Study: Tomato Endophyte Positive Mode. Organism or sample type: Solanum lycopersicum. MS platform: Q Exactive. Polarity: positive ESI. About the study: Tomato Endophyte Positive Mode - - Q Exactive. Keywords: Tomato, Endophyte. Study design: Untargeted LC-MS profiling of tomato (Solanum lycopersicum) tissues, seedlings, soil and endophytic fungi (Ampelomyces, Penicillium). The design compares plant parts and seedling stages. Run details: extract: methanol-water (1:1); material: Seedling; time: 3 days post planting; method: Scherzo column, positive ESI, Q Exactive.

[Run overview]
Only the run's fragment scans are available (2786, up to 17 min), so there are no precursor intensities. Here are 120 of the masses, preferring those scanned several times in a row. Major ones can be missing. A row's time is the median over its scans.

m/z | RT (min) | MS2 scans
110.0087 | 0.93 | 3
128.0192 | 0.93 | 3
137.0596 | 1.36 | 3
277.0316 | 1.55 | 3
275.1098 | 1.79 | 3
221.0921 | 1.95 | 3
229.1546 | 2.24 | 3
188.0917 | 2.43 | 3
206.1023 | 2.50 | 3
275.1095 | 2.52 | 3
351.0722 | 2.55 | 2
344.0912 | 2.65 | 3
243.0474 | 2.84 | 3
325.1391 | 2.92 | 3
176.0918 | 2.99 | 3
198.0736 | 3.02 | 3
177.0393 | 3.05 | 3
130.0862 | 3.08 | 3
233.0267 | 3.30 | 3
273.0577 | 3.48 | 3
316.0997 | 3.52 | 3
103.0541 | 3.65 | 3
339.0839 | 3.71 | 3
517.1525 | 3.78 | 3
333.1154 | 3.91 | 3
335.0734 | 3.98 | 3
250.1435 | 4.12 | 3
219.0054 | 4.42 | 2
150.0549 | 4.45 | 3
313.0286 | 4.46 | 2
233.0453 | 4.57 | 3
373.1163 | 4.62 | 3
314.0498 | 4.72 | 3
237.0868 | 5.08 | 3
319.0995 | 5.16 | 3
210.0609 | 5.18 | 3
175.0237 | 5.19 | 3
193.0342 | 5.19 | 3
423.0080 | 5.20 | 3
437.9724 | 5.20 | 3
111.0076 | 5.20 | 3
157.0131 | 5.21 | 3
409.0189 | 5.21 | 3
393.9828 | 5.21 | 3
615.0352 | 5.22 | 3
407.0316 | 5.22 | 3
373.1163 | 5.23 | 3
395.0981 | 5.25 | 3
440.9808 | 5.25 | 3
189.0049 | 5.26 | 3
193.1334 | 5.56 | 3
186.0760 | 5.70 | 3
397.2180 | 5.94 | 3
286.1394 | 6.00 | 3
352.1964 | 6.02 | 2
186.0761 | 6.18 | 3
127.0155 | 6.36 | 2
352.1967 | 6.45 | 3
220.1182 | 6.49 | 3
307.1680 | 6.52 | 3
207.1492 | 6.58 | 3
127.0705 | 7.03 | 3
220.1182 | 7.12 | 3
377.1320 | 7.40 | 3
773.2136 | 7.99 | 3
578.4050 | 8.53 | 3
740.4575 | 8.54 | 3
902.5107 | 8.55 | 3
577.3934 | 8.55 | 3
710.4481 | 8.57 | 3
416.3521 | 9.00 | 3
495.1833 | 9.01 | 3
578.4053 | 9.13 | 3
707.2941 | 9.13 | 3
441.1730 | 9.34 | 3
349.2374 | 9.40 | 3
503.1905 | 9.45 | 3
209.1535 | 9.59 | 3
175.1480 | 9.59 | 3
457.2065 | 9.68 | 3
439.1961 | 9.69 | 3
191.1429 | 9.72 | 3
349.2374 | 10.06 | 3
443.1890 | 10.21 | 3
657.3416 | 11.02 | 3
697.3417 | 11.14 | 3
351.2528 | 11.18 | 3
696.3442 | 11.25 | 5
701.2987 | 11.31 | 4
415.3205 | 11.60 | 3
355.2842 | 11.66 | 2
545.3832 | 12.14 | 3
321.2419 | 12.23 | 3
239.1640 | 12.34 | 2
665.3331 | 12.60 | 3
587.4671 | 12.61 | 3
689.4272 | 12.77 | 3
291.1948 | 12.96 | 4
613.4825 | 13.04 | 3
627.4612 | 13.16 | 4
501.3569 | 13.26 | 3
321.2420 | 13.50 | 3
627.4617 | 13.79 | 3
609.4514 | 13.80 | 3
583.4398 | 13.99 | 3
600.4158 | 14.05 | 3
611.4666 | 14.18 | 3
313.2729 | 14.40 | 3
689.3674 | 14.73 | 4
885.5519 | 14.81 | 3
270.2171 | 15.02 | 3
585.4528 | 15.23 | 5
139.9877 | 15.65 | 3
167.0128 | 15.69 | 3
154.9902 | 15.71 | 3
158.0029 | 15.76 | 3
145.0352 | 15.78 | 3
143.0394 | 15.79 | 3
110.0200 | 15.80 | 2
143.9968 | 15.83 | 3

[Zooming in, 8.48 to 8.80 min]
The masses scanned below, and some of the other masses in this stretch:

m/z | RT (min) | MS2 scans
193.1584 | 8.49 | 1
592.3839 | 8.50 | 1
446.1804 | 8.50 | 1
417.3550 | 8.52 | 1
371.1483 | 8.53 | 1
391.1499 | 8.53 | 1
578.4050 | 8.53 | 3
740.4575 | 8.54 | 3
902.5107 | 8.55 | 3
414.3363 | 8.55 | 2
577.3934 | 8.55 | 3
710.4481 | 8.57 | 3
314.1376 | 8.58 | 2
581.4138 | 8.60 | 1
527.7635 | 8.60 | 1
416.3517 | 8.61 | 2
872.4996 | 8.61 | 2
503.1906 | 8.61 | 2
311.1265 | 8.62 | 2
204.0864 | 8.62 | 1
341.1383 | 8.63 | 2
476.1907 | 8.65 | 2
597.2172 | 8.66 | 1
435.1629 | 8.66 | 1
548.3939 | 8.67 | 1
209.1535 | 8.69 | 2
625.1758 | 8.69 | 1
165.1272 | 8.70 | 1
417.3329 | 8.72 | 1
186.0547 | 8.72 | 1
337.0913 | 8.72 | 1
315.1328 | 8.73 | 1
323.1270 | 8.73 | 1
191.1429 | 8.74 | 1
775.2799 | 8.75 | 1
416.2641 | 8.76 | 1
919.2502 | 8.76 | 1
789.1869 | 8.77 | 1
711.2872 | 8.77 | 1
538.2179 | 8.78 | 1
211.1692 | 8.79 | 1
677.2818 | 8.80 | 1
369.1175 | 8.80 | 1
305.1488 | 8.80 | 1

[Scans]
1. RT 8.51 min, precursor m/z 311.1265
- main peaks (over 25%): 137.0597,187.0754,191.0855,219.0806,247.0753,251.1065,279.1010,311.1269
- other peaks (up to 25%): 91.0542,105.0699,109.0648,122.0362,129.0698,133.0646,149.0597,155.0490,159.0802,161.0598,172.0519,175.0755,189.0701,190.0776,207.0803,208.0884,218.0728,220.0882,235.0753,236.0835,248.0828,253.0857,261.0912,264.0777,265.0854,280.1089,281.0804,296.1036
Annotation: The ion is C19H19O4+. Confidence 1.00.
Peak formulas, by exact mass:
311.1269 C19H19O4+ precursor
296.1036 C18H16O4+•
281.0804 C17H13O4+ loss of C2H6
279.1010 C18H15O3+ loss of CH4O
253.0857 C16H13O3+ loss of C3H6O
251.1065 C17H15O2+ loss of C2H4O2
247.0753 C17H11O2+
236.0835 C16H12O2+•
235.0753 C16H11O2+ loss of C3H8O2
219.0806 C16H11O+ loss of C3H8O3
191.0855 C15H11+
187.0754 C12H11O2+
161.0598 C10H9O2+
159.0802 C11H11O+
155.0490 C11H7O+
149.0597 C9H9O2+
137.0597 C8H9O2+
133.0646 C9H9O+
109.0648 C7H9O+
105.0699 C8H9+

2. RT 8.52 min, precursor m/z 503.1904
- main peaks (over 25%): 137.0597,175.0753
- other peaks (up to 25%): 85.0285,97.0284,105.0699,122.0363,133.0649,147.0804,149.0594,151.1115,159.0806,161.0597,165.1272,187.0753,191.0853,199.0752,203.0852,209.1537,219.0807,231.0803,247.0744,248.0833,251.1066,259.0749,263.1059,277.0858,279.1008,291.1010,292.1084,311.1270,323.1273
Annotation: Neutral formula C26H32O11 ([M+H-H2O]+); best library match Dehydrodiconiferyl alcohol 4-O-beta-D-glucopyranoside, SMILES COc1cc(C2Oc3c(OC)cc(C=CCO)cc3C2CO)ccc1OC1OC(CO)C(O)C(O)C1O. A positional isomer or stereoisomer could give the same spectrum. Class: Phenylpropanoids and polyketides > 2-arylbenzofuran flavonoids.
Peak formulas, by exact mass:
323.1273 C20H19O4+
311.1270 C19H19O4+
291.1010 C19H15O3+
279.1008 C18H15O3+
277.0858 C18H13O3+
263.1059 C18H15O2+
259.0749 C18H11O2+
251.1066 C17H15O2+
247.0744 C17H11O2+
231.0803 C17H11O+
219.0807 C16H11O+
203.0852 C16H11+
199.0752 C13H11O2+
191.0853 C15H11+
187.0753 C12H11O2+
175.0753 C11H11O2+
161.0597 C10H9O2+
159.0806 C11H11O+
147.0804 C10H11O+
137.0597 C8H9O2+
133.0649 C9H9O+
105.0699 C8H9+
85.0285 C4H5O2+

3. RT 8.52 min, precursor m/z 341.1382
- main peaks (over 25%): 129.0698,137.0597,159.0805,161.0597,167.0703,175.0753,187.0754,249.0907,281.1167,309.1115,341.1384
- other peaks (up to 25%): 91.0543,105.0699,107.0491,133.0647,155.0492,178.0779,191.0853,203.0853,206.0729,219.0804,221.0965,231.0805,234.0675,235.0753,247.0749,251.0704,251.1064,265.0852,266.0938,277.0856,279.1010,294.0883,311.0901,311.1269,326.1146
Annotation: The ion is C20H21O5+. Confidence 1.00.
Peak formulas, by exact mass:
341.1384 C20H21O5+ precursor
311.1269 C19H19O4+ loss of CH2O
311.0901 C18H15O5+ loss of C2H6
309.1115 C19H17O4+ loss of CH4O
294.0883 C18H14O4+•
281.1167 C18H17O3+ loss of C2H4O2
279.1010 C18H15O3+ loss of C2H6O2
277.0856 C18H13O3+
266.0938 C17H14O3+•
265.0852 C17H13O3+ loss of C3H8O2
251.1064 C17H15O2+ loss of C3H6O3
251.0704 C16H11O3+ loss of C4H10O2
249.0907 C17H13O2+ loss of C3H8O3
247.0749 C17H11O2+
235.0753 C16H11O2+
234.0675 C16H10O2+•
231.0805 C17H11O+
221.0965 C16H13O+
219.0804 C16H11O+
206.0729 C15H10O+•
203.0853 C16H11+
191.0853 C15H11+
187.0754 C12H11O2+
175.0753 C11H11O2+
167.0703 C9H11O3+
161.0597 C10H9O2+
159.0805 C11H11O+
155.0492 C11H7O+
137.0597 C8H9O2+
133.0647 C9H9O+
129.0698 C10H9+
107.0491 C7H7O+
105.0699 C8H9+
91.0543 C7H7+

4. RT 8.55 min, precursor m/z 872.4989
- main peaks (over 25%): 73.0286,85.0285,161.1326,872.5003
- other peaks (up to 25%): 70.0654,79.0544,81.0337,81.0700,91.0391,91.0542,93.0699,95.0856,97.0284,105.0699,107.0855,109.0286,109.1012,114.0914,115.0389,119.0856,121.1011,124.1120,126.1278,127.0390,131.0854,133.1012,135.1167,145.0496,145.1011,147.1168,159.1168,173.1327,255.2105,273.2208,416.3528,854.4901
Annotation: Ion C44H74NO16+, likely [M+H]+ of C44H73NO16; structure open. Confidence 0.99. Class: Steroids and steroid derivatives.
Peak formulas, by exact mass:
872.5003 C44H74NO16+ precursor
854.4901 C44H72NO15+ loss of H2O
416.3528 C27H46NO2+
273.2208 C19H29O+
255.2105 C19H27+
173.1327 C13H17+
161.1326 C12H17+
159.1168 C12H15+
147.1168 C11H15+
145.1011 C11H13+
145.0496 C6H9O4+
135.1167 C10H15+
133.1012 C10H13+
131.0854 C10H11+
127.0390 C6H7O3+
126.1278 C8H16N+
124.1120 C8H14N+
121.1011 C9H13+
119.0856 C9H11+
115.0389 C5H7O3+
114.0914 C6H12NO+
109.1012 C8H13+
109.0286 C6H5O2+
107.0855 C8H11+
105.0699 C8H9+
97.0284 C5H5O2+
95.0856 C7H11+
93.0699 C7H9+
91.0542 C7H7+
91.0391 C3H7O3+
85.0285 C4H5O2+
81.0700 C6H9+
81.0337 C5H5O+
79.0544 C6H7+
73.0286 C3H5O2+
70.0654 C4H8N+
Chance of each structure for C44H73NO16 [M+H]+:
CC1CCC2(NC1)OC1CC3C4CCC5CC(OC6OC(CO)C(OC7OC(CO)C(O)C(OC8OCC(O)C(O)C8O)C7O)C(O)C6O)CCC5(C)C4CCC3(C)C1C2C, p=9%
CC1CCC2(NC1)OC1CC3C4CCC5CC(OC6OC(CO)C(OC7OC(CO)C(O)C(O)C7OC7OCC(O)C(O)C7O)C(O)C6O)CCC5(C)C4CCC3(C)C1C2C, p=5%
CC1CCC2(NC1)OC1CC3C4CCC5CC(OC6OC(CO)C(O)C(OC7OCC(O)C(O)C7O)C6OC6OC(CO)C(O)C(O)C6O)CCC5(C)C4CCC3(C)C1C2C (in silico), p=3%
not listed, p=83%

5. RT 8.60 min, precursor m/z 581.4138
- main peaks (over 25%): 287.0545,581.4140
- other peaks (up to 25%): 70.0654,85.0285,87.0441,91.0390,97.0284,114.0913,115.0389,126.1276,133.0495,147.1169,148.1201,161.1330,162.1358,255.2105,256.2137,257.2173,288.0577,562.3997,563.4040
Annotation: Low-mass fragments fit 161.1330 C12H17+, 115.0389 C5H7O3+, 97.0284 C5H5O2+, 85.0285 C4H5O2+.

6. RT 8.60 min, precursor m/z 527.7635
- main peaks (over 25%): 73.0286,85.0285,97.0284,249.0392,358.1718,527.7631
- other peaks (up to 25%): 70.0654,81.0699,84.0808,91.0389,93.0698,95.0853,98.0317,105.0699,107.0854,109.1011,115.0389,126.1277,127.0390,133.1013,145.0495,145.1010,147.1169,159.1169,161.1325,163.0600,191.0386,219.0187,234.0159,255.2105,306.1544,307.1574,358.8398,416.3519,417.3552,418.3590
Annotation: Low-mass fragments fit 161.1325 C12H17+, 159.1169 C12H15+, 147.1169 C11H15+, 145.1010 C11H13+, 145.0495 C6H9O4+, 133.1013 C10H13+, 127.0390 C6H7O3+, 126.1277 C8H16N+, 115.0389 C5H7O3+, 109.1011 C8H13+, 107.0854 C8H11+, 105.0699 C8H9+, 97.0284 C5H5O2+, 95.0853 C7H11+, 93.0698 C7H9+, 91.0389 C3H7O3+, 85.0285 C4H5O2+, 84.0808 C5H10N+, 81.0699 C6H9+, 73.0286 C3H5O2+, 70.0654 C4H8N+.

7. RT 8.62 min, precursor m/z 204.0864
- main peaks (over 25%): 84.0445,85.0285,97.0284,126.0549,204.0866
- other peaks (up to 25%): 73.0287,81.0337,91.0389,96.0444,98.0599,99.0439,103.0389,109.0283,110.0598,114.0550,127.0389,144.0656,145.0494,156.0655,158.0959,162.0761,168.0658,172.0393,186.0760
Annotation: The ion is C8H14NO5+. Confidence 1.00. Class: Organooxygen compounds.
Peak formulas, by exact mass:
204.0866 C8H14NO5+ precursor
186.0760 C8H12NO4+ loss of H2O
156.0655 C7H10NO3+ loss of CH4O2
145.0494 C6H9O4+ loss of C2H5NO
144.0656 C6H10NO3+ loss of C2H4O2
127.0389 C6H7O3+ loss of C2H7NO2
126.0549 C6H8NO2+ loss of C2H6O3
114.0550 C5H8NO2+ loss of C3H6O3
103.0389 C4H7O3+
99.0439 C5H7O2+
98.0599 C5H8NO+
97.0284 C5H5O2+
96.0444 C5H6NO+
85.0285 C4H5O2+
84.0445 C4H6NO+
73.0287 C3H5O2+
Chance of each structure:
CC1=NC2C(O1)OC(CO)C(O)C2O as [M+H]+, p=20%
N-acetylglucosamine, CC(=O)NC1C(O)OC(CO)C(O)C1O as [M+H-H2O]+, p=5%
not listed, p=75%

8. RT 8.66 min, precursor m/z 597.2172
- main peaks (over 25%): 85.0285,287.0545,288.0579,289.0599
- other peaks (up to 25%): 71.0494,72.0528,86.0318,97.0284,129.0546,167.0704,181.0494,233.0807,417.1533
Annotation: Ion formula probably C28H37O14+. Confidence 0.51.
Peak formulas, by exact mass:
287.0545 C15H11O6+
233.0807 C13H13O4+
129.0546 C6H9O3+
85.0285 C4H5O2+
71.0494 C4H7O+

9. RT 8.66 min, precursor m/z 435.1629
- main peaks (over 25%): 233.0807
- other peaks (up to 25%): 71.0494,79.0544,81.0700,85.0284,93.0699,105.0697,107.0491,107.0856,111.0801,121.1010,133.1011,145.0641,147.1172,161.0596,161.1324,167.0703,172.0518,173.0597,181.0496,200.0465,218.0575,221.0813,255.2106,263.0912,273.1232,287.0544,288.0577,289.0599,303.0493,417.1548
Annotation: [M+H]+ of C22H26O9; a weak lead is Ciwujiatone, COc1cc(C(=O)C2COC(c3cc(OC)c(O)c(OC)c3)C2CO)cc(OC)c1O or something close to it. Confidence 0.51.
Peak formulas, by exact mass:
417.1548 C22H25O8+ loss of H2O
287.0544 C15H11O6+
263.0912 C14H15O5+
233.0807 C13H13O4+
181.0496 C9H9O4+
167.0703 C9H11O3+
161.1324 C12H17+
133.1011 C10H13+
121.1010 C9H13+
107.0491 C7H7O+
85.0284 C4H5O2+
81.0700 C6H9+
71.0494 C4H7O+
Chance of each structure for C22H26O9 [M+H]+:
Ciwujiatone, COc1cc(C(=O)C2COC(c3cc(OC)c(O)c(OC)c3)C2CO)cc(OC)c1O, p=41%
not listed, p=59%

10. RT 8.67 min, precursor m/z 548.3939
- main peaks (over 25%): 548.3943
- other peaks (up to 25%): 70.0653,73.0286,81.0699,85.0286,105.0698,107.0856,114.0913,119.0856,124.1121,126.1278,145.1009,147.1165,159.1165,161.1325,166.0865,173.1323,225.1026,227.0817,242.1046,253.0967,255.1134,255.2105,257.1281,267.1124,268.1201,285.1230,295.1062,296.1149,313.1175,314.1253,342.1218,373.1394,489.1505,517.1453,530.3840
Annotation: Neutral losses: H2O to 530.3840. Low-mass fragments fit 173.1323 C13H17+, 166.0865 C9H12NO2+, 161.1325 C12H17+, 159.1165 C12H15+, 147.1165 C11H15+, 145.1009 C11H13+, 126.1278 C8H16N+, 124.1121 C8H14N+, 119.0856 C9H11+, 114.0913 C6H12NO+, 107.0856 C8H11+, 105.0698 C8H9+, 85.0286 C4H5O2+, 81.0699 C6H9+, 73.0286 C3H5O2+, 70.0653 C4H8N+.

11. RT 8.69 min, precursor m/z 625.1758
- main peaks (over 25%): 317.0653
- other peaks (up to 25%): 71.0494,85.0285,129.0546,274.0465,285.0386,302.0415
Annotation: [M+H]+, C28H32O16, COc1cc(-c2oc3cc(O)cc(O)c3c(=O)c2OC2OC(COC3OC(C)C(O)C(O)C3O)C(O)C(O)C2O)ccc1O, isorhamnetin-3-O-rutinoside [level 2] The spectrum does not separate it from COc1cc(-c2oc3cc(O)cc(O)c3c(=O)c2OCC2OC(OC3OC(C)C(O)C(O)C3O)C(O)C(O)C2O)ccc1O. Compound class: Phenylpropanoids and polyketides / Flavonoids.
Peak formulas, by exact mass:
317.0653 C16H13O7+
285.0386 C15H9O6+
129.0546 C6H9O3+
85.0285 C4H5O2+
71.0494 C4H7O+

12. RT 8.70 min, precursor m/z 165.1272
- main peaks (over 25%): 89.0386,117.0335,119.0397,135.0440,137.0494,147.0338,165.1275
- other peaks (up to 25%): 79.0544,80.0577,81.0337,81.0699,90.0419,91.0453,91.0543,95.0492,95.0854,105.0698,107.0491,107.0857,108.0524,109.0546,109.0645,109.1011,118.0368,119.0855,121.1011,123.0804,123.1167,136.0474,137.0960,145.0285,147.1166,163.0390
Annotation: Ion formula probably C11H17O+. Much of the strong signal is not assigned to this ion.

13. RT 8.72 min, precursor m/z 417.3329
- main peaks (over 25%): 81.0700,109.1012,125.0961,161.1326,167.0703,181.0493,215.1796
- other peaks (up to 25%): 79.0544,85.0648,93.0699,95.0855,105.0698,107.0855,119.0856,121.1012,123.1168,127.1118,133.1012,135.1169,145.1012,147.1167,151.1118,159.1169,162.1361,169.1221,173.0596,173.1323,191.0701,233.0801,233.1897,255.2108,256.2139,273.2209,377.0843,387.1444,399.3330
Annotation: Candidate ion formulas, none certain: C22H45N2O5+ 0.27. Low-mass fragments fit 173.1323 C13H17+, 169.1221 C10H17O2+, 161.1326 C12H17+, 159.1169 C12H15+, 151.1118 C10H15O+, 147.1167 C11H15+, 145.1012 C11H13+, 135.1169 C10H15+, 133.1012 C10H13+, 127.1118 C8H15O+, 125.0961 C8H13O+, 123.1168 C9H15+, 121.1012 C9H13+, 119.0856 C9H11+, 109.1012 C8H13+, 107.0855 C8H11+, 105.0698 C8H9+, 95.0855 C7H11+, 93.0699 C7H9+, 85.0648 C5H9O+, 81.0700 C6H9+, 79.0544 C6H7+.

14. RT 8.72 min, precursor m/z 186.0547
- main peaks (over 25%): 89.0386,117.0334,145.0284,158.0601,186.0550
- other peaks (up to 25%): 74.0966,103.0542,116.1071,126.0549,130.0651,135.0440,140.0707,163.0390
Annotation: The ion is C11H8NO2+. Confidence 1.00.
Peak formulas, by exact mass:
186.0550 C11H8NO2+ precursor
158.0601 C10H8NO+ loss of CO
145.0284 C9H5O2+ loss of C2H3N
130.0651 C9H8N+ loss of C2O2
117.0334 C8H5O+ loss of C3H3NO
89.0386 C7H5+ loss of C4H3NO2

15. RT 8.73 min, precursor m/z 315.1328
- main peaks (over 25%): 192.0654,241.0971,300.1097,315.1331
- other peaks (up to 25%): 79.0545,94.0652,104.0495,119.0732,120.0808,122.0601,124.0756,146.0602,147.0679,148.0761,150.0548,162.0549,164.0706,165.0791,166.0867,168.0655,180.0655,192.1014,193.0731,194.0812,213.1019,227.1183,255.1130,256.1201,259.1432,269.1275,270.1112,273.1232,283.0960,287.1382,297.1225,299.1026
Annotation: Likely metal adduct ion. Confidence 0.64.

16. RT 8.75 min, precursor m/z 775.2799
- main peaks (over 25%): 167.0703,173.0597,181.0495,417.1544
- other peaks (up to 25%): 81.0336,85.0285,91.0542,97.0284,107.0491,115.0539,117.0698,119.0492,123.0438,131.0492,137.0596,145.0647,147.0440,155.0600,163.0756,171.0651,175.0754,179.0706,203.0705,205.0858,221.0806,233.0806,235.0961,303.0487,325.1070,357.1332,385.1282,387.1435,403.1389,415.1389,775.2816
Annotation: Ion C38H47O17+, likely [M+H]+ of C38H46O17; structure open. Confidence 0.80. Class: Lignan glycosides.
Peak formulas, by exact mass:
775.2816 C38H47O17+ precursor
417.1544 C22H25O8+
403.1389 C21H23O8+
387.1435 C21H23O7+
385.1282 C21H21O7+
357.1332 C20H21O6+
235.0961 C13H15O4+
233.0806 C13H13O4+
205.0858 C12H13O3+
181.0495 C9H9O4+
173.0597 C11H9O2+
171.0651 C8H11O4+
167.0703 C9H11O3+
147.0440 C9H7O2+
145.0647 C10H9O+
137.0596 C8H9O2+
131.0492 C9H7O+
119.0492 C8H7O+
117.0698 C9H9+
85.0285 C4H5O2+

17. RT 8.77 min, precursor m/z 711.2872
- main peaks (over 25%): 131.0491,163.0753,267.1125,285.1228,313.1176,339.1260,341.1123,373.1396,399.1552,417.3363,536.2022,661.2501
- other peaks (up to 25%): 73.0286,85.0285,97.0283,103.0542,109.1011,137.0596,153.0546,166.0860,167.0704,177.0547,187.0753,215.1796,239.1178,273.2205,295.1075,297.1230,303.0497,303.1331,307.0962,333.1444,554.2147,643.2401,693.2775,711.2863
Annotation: Ion formula probably C35H43N4O12+. Another ion of the same compound would help confirm this. Confidence 0.52.
Peak formulas, by exact mass:
711.2863 C35H43N4O12+ precursor
693.2775 C35H41N4O11+ loss of H2O
661.2501 C34H37N4O10+
643.2401 C34H35N4O9+
536.2022 C28H30N3O8+
399.1552 C21H23N2O6+
373.1396 C19H21N2O6+
341.1123 C18H17N2O5+
333.1444 C17H21N2O5+
313.1176 C17H17N2O4+
307.0962 C19H15O4+
303.1331 C16H19N2O4+
303.0497 C15H11O7+
297.1230 C17H17N2O3+
295.1075 C17H15N2O3+
285.1228 C16H17N2O3+
273.2205 C19H29O+
267.1125 C16H15N2O2+
239.1178 C15H15N2O+
215.1796 C16H23+
187.0753 C12H11O2+
177.0547 C10H9O3+
167.0704 C9H11O3+
166.0860 C9H12NO2+
163.0753 C10H11O2+
153.0546 C8H9O3+
137.0596 C8H9O2+
131.0491 C9H7O+
109.1011 C8H13+
103.0542 C8H7+
97.0283 C5H5O2+
85.0285 C4H5O2+
73.0286 C3H5O2+

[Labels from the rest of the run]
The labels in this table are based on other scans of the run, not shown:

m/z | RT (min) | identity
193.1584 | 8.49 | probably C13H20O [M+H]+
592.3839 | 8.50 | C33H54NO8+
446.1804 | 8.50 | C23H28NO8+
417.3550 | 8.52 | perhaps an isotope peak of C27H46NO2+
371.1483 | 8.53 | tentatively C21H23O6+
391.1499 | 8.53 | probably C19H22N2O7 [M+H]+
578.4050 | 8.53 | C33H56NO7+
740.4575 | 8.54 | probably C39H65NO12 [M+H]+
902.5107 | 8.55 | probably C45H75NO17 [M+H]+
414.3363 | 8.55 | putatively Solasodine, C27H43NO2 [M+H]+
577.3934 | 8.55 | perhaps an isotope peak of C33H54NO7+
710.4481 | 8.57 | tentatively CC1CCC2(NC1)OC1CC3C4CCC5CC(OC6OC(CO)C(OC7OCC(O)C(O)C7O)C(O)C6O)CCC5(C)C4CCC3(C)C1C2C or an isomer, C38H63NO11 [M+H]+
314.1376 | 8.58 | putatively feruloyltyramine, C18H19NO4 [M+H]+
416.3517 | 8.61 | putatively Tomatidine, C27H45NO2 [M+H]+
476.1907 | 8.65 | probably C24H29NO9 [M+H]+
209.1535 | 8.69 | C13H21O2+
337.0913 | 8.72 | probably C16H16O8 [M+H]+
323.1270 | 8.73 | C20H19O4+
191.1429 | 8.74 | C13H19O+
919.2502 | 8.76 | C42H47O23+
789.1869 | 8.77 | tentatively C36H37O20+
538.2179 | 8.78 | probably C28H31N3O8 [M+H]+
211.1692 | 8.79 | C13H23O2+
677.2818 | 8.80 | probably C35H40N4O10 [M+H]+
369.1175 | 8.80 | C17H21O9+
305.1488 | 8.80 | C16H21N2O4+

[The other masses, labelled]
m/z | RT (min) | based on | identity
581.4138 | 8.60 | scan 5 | unknown
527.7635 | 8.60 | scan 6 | unknown
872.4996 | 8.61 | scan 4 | probably C44H73NO16 [M+H]+
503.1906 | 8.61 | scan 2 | putatively Dehydrodiconiferyl alcohol 4-O-beta-D-glucopyranoside or an isomer, C26H32O11 [M+H-H2O]+
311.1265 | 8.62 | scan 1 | C19H19O4+
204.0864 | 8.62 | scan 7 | C8H14NO5+
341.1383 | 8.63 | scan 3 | C20H21O5+
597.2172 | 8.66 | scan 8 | tentatively C28H37O14+
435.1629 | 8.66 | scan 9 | tentatively Ciwujiatone or an isomer, C22H26O9 [M+H]+
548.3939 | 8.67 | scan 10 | unknown
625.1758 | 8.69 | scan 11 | putatively isorhamnetin-3-O-rutinoside or an isomer, C28H32O16 [M+H]+
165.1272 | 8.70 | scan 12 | tentatively C11H17O+ (the spectrum may be mixed)
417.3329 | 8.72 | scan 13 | unknown
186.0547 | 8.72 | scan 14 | C11H8NO2+
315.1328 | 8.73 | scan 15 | probably a metal adduct ion
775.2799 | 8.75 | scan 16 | probably C38H46O17 [M+H]+
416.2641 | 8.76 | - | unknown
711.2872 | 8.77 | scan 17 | tentatively C35H43N4O12+